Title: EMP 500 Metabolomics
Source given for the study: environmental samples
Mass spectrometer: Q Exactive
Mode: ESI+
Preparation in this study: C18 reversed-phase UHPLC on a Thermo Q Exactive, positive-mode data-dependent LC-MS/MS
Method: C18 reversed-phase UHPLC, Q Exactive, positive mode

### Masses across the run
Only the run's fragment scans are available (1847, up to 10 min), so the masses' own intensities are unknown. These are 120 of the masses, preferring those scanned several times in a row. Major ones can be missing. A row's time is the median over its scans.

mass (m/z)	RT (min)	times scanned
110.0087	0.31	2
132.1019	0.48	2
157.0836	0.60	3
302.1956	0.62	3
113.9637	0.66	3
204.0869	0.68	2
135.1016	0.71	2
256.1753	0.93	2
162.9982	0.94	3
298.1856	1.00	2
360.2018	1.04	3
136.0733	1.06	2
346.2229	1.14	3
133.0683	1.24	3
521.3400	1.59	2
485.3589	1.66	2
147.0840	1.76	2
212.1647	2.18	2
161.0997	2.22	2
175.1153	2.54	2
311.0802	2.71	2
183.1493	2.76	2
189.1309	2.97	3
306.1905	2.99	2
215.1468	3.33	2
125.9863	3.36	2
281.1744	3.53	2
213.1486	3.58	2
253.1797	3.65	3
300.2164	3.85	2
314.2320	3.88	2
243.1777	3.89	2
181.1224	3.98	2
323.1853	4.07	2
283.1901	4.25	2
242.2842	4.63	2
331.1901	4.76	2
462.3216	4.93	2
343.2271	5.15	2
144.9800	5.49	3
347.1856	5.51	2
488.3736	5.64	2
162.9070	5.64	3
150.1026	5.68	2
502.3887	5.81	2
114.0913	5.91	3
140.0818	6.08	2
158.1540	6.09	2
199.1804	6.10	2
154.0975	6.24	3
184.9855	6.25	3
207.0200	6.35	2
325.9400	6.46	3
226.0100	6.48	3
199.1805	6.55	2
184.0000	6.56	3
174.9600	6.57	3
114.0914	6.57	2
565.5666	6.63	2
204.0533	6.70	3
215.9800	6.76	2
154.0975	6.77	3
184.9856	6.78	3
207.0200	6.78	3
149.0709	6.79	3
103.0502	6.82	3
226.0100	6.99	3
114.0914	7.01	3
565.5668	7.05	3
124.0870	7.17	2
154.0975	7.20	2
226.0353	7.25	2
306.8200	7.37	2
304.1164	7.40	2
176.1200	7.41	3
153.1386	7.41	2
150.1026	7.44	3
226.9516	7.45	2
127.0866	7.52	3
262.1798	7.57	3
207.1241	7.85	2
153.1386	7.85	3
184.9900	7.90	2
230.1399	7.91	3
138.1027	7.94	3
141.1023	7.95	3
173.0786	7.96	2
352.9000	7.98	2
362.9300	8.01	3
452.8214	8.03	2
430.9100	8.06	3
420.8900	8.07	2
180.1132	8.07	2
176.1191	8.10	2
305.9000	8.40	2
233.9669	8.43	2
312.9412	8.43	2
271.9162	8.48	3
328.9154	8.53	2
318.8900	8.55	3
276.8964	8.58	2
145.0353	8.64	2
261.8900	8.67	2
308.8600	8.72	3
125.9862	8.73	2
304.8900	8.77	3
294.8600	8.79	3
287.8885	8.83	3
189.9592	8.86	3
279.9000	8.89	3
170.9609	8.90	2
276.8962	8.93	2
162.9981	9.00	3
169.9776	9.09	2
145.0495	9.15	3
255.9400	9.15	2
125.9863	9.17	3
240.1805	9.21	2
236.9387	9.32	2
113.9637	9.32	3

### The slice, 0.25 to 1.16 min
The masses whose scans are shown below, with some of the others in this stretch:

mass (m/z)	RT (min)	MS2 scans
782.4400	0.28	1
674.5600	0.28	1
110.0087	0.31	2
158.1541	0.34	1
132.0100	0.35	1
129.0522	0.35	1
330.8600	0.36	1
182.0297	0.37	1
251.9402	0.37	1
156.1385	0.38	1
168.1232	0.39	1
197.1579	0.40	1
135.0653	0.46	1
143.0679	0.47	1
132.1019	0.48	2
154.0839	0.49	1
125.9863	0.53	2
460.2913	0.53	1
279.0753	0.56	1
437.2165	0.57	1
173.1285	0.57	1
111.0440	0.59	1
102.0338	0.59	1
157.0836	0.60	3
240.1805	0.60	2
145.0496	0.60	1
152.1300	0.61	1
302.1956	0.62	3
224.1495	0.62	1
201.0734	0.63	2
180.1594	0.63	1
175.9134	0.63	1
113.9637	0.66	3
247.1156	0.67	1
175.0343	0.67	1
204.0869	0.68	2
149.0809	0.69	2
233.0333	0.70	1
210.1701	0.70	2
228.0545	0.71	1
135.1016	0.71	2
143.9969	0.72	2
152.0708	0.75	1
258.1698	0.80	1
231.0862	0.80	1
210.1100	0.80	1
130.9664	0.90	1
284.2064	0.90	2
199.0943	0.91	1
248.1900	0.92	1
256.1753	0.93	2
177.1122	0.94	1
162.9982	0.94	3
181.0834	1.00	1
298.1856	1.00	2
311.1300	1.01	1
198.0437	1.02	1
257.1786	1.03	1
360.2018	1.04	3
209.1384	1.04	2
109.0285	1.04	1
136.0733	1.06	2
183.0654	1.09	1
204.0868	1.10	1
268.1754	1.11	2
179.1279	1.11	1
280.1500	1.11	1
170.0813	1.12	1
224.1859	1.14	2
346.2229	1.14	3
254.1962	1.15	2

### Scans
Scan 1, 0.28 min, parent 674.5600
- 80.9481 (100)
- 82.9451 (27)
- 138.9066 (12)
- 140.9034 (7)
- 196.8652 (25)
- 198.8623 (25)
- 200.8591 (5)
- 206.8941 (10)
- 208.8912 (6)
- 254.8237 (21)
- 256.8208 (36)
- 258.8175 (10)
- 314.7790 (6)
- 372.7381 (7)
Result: Reads as inorganic or metal-containing ion.

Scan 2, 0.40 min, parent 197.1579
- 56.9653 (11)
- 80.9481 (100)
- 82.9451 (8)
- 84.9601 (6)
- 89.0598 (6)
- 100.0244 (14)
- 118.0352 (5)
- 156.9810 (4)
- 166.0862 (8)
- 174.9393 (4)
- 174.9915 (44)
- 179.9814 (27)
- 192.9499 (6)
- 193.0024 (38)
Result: Ion formula probably C8H22NO4+. The selected precursor is its M+1 isotope peak.

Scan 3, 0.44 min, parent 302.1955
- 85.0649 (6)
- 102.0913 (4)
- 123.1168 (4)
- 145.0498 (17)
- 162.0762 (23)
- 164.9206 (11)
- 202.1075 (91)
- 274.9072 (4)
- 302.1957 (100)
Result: [M+H]+ of C15H27NO5, probably CC1(C)CC(O)CC(C)(C)N1CCOC(=O)CCC(=O)O.
Fragment ions: 85.0649: C5H9O+ | 102.0913: C5H12NO+ | 123.1168: C9H15+ | 145.0498: C6H9O4+ | 162.0762: C6H12NO4+ | 202.1075: C9H16NO4+ | 302.1957: C15H28NO5+ precursor
Structure candidates for C15H27NO5 [M+H]+, most likely first: CC1(C)CC(O)CC(C)(C)N1CCOC(=O)CCC(=O)O 0.73 | something else 0.27

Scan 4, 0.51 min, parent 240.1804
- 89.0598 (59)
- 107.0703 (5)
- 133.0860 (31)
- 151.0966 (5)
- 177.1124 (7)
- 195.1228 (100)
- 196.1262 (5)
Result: [M+NH4]+ of C10H22O5, probably 3,6,9,12-Tetraoxatetradecan-1-ol, CCOCCOCCOCCOCCO.
Fragment ions: 89.0598: C4H9O2+ | 107.0703: C4H11O3+ | 151.0966: C6H15O4+ | 177.1124: C8H17O4+ | 195.1228: C8H19O5+
Structure candidates for C10H22O5 [M+NH4]+, most likely first: 3,6,9,12-Tetraoxatetradecan-1-ol, CCOCCOCCOCCOCCO 0.73 | something else 0.27

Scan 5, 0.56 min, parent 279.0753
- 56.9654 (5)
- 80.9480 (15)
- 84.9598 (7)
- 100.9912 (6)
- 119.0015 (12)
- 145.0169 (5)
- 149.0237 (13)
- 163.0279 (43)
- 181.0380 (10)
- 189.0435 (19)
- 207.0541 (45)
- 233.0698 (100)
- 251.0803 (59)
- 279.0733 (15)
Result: Reads as metal adduct ion.

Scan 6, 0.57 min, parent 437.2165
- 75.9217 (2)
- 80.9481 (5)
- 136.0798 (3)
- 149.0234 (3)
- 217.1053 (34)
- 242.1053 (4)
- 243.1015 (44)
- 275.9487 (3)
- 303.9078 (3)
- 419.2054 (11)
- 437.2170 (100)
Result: Ion formula probably C19H29N6O6+. This scan alone may not settle the call.
Fragment ions: 149.0234: C8H5O3+ | 217.1053: C6H13N6O3+ | 243.1015: C15H15O3+ | 419.2054: C19H27N6O5+ | 437.2170: C19H29N6O6+ precursor
Structure candidates for C19H28N6O6 [M+H]+, most likely first: Asp-Arg-Phe, NC(N)=NCCCC(NC(=O)C(N)CC(=O)O)C(=O)NC(Cc1ccccc1)C(=O)O 0.37 | something else 0.63

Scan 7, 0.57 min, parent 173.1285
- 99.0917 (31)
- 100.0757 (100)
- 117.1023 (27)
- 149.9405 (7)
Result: [M+H]+ of C8H16N2O2; best candidate, uncertain: N-[2-(propanoylamino)ethyl]propanamide, CCC(=O)NCCNC(=O)CC. Likely class: Carboxylic acids and derivatives.
Fragment ions: 99.0917: C5H11N2+ | 100.0757: C5H10NO+ | 117.1023: C5H13N2O+
Structure candidates for C8H16N2O2 [M+H]+, most likely first: N-[2-(propanoylamino)ethyl]propanamide, CCC(=O)NCCNC(=O)CC 0.52 | something else 0.48

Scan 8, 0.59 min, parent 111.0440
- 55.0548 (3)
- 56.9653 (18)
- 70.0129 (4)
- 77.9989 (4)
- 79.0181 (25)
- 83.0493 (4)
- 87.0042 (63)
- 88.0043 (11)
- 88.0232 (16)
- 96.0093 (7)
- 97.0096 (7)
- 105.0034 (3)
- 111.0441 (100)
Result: The ion is C6H7O2+. This scan alone may not settle the call.

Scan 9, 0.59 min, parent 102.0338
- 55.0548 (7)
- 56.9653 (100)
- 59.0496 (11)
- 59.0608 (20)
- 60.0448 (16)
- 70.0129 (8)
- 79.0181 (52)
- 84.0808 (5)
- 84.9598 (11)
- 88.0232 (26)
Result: No confident match or formula.

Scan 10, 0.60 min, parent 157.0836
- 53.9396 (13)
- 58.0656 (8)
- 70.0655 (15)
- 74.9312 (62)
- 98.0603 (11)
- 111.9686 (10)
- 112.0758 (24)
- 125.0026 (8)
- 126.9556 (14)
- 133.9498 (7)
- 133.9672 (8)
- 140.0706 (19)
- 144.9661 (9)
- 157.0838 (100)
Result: Low-mass fragments fit 112.0758 C6H10NO+, 98.0603 C5H8NO+.

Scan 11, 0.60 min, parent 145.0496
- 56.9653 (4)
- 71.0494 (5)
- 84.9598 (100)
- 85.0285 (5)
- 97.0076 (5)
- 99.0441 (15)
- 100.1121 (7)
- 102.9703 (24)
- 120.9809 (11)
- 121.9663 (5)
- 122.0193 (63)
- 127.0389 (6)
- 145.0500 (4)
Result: Ion formula probably C6H9O4+. Some main peaks are unassigned, so the spectrum may be mixed.

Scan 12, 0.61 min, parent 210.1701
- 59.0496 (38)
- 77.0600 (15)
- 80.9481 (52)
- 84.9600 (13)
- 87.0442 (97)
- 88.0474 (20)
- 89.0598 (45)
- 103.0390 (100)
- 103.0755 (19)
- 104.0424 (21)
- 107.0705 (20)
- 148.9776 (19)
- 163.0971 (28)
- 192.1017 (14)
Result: Ion C9H24NO4+, likely [M+NH4]+ of C9H20O4; structure open.
Fragment ions: 59.0496: C3H7O+ | 77.0600: C3H9O2+ | 87.0442: C4H7O2+ | 89.0598: C4H9O2+ | 103.0390: C4H7O3+ | 103.0755: C5H11O2+ | 107.0705: C4H11O3+

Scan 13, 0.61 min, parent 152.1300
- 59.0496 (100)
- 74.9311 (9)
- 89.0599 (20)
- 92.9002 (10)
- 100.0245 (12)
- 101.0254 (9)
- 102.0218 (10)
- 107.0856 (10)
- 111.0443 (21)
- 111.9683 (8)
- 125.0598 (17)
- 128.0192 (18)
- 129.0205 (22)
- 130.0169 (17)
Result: Low-mass fragments fit 107.0856 C8H11+.

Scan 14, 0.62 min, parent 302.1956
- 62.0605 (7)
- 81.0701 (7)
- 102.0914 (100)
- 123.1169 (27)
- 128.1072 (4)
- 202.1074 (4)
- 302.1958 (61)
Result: [M+H]+ of C15H27NO5; best candidate, uncertain: CC1(C)CC(OC(=O)CCC(=O)O)CC(C)(C)N1CCO.
Fragment ions: 62.0605: C2H8NO+ | 81.0701: C6H9+ | 102.0914: C5H12NO+ | 123.1169: C9H15+ | 128.1072: C7H14NO+ | 202.1074: C9H16NO4+ | 302.1958: C15H28NO5+ precursor
Structure candidates for C15H27NO5 [M+H]+, most likely first: CC1(C)CC(OC(=O)CCC(=O)O)CC(C)(C)N1CCO 0.66 | CC1(C)CC(O)CC(C)(C)N1CCOC(=O)CCC(=O)O 0.05 | CCON1C(C)(C)CC(OC(=O)CCC(=O)O)CC1(C)C 0.04 | CC(O)N1C(C)(C)CC(OC(=O)CCC(=O)O)CC1(C)C 0.03 | something else 0.22

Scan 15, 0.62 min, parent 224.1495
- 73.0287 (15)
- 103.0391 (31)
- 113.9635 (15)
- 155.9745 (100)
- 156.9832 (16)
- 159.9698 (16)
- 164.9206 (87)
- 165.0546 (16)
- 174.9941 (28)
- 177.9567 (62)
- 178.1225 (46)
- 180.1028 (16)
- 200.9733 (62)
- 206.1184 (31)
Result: Reads as inorganic or metal-containing ion.

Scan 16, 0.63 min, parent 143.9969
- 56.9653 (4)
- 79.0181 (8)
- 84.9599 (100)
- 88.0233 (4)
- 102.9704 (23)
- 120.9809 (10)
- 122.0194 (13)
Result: Reads as inorganic or metal-containing ion.

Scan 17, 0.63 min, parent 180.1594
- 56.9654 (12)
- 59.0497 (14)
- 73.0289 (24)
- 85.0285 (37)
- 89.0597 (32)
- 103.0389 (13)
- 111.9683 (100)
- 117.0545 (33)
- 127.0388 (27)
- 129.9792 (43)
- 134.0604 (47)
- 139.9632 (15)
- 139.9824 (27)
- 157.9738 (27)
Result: Reads as inorganic or metal-containing ion. This scan alone may not settle the call.

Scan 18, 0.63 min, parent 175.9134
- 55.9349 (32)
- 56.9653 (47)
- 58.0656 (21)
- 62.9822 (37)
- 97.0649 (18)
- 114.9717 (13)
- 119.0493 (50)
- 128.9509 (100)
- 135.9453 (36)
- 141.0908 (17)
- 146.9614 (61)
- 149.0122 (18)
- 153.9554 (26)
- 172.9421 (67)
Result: Reads as inorganic or metal-containing ion.

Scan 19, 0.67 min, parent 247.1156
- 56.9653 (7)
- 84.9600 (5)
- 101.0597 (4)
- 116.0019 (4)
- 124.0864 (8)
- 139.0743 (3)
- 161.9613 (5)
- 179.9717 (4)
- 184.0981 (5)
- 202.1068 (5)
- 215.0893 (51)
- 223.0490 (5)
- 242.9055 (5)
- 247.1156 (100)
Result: Ion formula probably C9H20NaO6+. This scan alone may not settle the call.
Fragment ions: 101.0597: C5H9O2+ | 215.0893: C8H16NaO5+ | 247.1156: C9H20NaO6+ precursor

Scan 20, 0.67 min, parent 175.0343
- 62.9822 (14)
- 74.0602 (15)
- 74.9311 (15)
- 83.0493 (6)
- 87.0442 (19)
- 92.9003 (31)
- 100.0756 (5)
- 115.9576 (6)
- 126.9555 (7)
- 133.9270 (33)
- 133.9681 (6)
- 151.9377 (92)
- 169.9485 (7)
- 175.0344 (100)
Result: Reads as inorganic or metal-containing ion.

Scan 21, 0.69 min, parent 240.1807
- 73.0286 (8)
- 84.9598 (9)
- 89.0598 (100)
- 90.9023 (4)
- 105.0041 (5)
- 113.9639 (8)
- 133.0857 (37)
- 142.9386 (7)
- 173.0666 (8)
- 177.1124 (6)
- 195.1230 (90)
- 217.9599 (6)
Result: [M+NH4]+ of C10H22O5; best candidate, uncertain: 3,6,9,12-Tetraoxatetradecan-1-ol, CCOCCOCCOCCOCCO. Likely class: Organooxygen compounds.
Fragment ions: 73.0286: C3H5O2+ | 89.0598: C4H9O2+ | 177.1124: C8H17O4+ | 195.1230: C8H19O5+
Structure candidates for C10H22O5 [M+NH4]+, most likely first: 3,6,9,12-Tetraoxatetradecan-1-ol, CCOCCOCCOCCOCCO 0.52 | something else 0.48

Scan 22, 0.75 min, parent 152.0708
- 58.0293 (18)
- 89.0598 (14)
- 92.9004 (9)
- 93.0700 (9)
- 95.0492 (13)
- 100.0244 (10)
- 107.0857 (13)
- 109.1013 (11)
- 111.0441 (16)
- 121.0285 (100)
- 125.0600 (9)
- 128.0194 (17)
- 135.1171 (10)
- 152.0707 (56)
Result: Ion C8H10NO2+, likely [M+H]+ of C8H9NO2; structure open. Likely class: Benzene and substituted derivatives.
Fragment ions: 58.0293: C2H4NO+ | 93.0700: C7H9+ | 95.0492: C6H7O+ | 111.0441: C6H7O2+ | 121.0285: C7H5O2+ | 125.0600: C7H9O2+ | 152.0707: C8H10NO2+ precursor

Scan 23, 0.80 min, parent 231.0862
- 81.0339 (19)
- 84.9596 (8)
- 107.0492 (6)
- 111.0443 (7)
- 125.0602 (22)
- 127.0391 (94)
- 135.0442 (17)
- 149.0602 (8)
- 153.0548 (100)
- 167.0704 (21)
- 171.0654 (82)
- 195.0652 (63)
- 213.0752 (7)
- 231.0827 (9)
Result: The ion is C10H15O6+.
Fragment ions: 81.0339: C5H5O+ | 107.0492: C7H7O+ | 111.0443: C6H7O2+ | 125.0602: C7H9O2+ | 127.0391: C6H7O3+ | 135.0442: C8H7O2+ | 149.0602: C9H9O2+ | 153.0548: C8H9O3+ | 167.0704: C9H11O3+ | 171.0654: C8H11O4+ | 195.0652: C10H11O4+ | 213.0752: C10H13O5+

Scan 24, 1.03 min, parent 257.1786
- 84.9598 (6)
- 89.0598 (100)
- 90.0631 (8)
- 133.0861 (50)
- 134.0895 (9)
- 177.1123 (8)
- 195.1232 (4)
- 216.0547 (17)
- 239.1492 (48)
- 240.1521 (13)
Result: Ion formula probably C10H26NO6+. The selected precursor is its M+1 isotope peak.

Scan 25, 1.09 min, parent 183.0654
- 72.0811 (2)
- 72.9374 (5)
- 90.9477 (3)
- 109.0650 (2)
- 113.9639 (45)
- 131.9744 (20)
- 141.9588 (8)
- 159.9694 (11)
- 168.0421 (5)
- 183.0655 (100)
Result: Ion C9H11O4+, likely [M+H]+ of C9H10O4; structure open.

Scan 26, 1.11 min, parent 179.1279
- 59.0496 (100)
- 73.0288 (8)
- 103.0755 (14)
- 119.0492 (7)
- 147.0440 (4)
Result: Ion C8H19O4+, likely [M+H]+ of C8H18O4; structure open. Likely class: Organooxygen compounds.
Fragment ions: 59.0496: C3H7O+ | 73.0288: C3H5O2+ | 103.0755: C5H11O2+

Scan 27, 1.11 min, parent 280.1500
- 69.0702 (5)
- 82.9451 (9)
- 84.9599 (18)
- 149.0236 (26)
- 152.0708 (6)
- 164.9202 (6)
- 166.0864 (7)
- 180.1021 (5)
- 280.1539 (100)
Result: Low-mass fragments fit 69.0702 C5H9+.

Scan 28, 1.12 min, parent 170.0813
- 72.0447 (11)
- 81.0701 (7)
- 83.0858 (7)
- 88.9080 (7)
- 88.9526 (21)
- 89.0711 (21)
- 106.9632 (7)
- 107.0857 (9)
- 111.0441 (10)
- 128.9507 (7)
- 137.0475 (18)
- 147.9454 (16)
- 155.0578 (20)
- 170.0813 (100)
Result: Ion C8H12NO3+, likely [M+H]+ of C8H11NO3; structure open.

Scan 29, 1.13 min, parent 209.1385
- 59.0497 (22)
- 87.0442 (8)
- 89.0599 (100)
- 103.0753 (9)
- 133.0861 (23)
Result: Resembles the [M+H]+ spectrum of Tetraethyleneglycol monobutyl ether (CCCCOCCOCCOCCOCCO, m/z 251.1853); the precursor differs by -C3H6. So [M+H]+ of C9H20O5. The link is tentative.
Fragment ions: 59.0497: C3H7O+ | 87.0442: C4H7O2+ | 89.0599: C4H9O2+ | 103.0753: C5H11O2+ | 133.0861: C6H13O3+

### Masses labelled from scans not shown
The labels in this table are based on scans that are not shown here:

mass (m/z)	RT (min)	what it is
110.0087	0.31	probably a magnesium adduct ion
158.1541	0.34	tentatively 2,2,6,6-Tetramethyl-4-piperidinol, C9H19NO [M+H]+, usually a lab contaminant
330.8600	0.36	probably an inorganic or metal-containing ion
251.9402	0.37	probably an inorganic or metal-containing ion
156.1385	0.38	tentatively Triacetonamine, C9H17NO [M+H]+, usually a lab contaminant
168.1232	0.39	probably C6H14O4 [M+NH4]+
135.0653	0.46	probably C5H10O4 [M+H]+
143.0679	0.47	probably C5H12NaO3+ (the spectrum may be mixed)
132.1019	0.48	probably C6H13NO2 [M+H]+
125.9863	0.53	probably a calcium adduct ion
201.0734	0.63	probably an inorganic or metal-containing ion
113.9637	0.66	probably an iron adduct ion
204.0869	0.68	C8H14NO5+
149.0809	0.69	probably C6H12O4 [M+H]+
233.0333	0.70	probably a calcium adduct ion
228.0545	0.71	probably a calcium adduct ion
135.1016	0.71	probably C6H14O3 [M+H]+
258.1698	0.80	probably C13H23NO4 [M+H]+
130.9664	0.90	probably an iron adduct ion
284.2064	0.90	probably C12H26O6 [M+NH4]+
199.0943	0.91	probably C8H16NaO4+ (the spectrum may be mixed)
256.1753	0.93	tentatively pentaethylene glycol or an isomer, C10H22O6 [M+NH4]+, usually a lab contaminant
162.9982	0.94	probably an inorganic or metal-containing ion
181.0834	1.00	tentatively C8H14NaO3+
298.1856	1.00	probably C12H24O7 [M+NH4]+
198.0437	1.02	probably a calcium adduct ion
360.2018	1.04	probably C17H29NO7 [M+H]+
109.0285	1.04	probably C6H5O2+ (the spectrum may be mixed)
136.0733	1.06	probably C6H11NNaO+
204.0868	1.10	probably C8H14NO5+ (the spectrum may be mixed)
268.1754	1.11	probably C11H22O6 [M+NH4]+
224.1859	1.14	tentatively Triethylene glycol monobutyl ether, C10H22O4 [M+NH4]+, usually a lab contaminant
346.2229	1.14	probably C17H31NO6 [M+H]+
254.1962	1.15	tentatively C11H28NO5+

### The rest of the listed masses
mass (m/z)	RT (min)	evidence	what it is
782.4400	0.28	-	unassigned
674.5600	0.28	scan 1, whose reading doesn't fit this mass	unassigned
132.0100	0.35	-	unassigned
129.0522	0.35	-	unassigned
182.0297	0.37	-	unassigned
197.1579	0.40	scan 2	perhaps an isotope peak of C8H22NO4+
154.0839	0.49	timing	probably [M+Na]+ of the molecule that gives 132.1019 (C6H13NO2)
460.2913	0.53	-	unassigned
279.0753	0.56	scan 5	probably a metal adduct ion
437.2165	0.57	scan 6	tentatively C19H29N6O6+
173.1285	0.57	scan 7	tentatively N-[2-(propanoylamino)ethyl]propanamide, C8H16N2O2 [M+H]+, usually a lab contaminant
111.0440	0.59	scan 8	probably C6H7O2+
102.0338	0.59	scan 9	unassigned
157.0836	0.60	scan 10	unassigned
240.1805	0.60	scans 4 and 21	likely 3,6,9,12-Tetraoxatetradecan-1-ol, C10H22O5 [M+NH4]+, usually a lab contaminant
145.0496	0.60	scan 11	tentatively C6H9O4+ (the spectrum may be mixed)
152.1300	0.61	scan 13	unassigned
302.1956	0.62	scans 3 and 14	likely CC1(C)CC(O)CC(C)(C)N1CCOC(=O)CCC(=O)O, C15H27NO5 [M+H]+, usually a lab contaminant
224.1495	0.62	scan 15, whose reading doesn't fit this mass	unassigned
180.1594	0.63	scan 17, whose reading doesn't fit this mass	unassigned
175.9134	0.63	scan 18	probably an inorganic or metal-containing ion
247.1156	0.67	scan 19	tentatively C9H20NaO6+
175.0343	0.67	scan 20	probably an inorganic or metal-containing ion
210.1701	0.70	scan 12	probably C9H20O4 [M+NH4]+
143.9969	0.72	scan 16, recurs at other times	probably an inorganic or metal-containing ion (perhaps background, or a peak's tail)
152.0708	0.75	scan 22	probably C8H9NO2 [M+H]+
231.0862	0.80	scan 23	C10H15O6+
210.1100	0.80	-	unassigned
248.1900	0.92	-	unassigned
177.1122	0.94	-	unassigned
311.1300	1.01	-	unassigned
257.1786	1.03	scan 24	perhaps an isotope peak of C10H26NO6+
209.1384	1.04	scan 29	probably C9H20O5 [M+H]+
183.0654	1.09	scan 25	probably C9H10O4 [M+H]+
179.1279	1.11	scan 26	probably C8H18O4 [M+H]+
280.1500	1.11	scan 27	unassigned
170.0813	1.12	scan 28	probably C8H11NO3 [M+H]+

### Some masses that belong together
- At 0.48 min, 2 masses probably come from one molecule, C6H13NO2: 132.1019 [M+H]+ and 154.0839 [M+Na]+.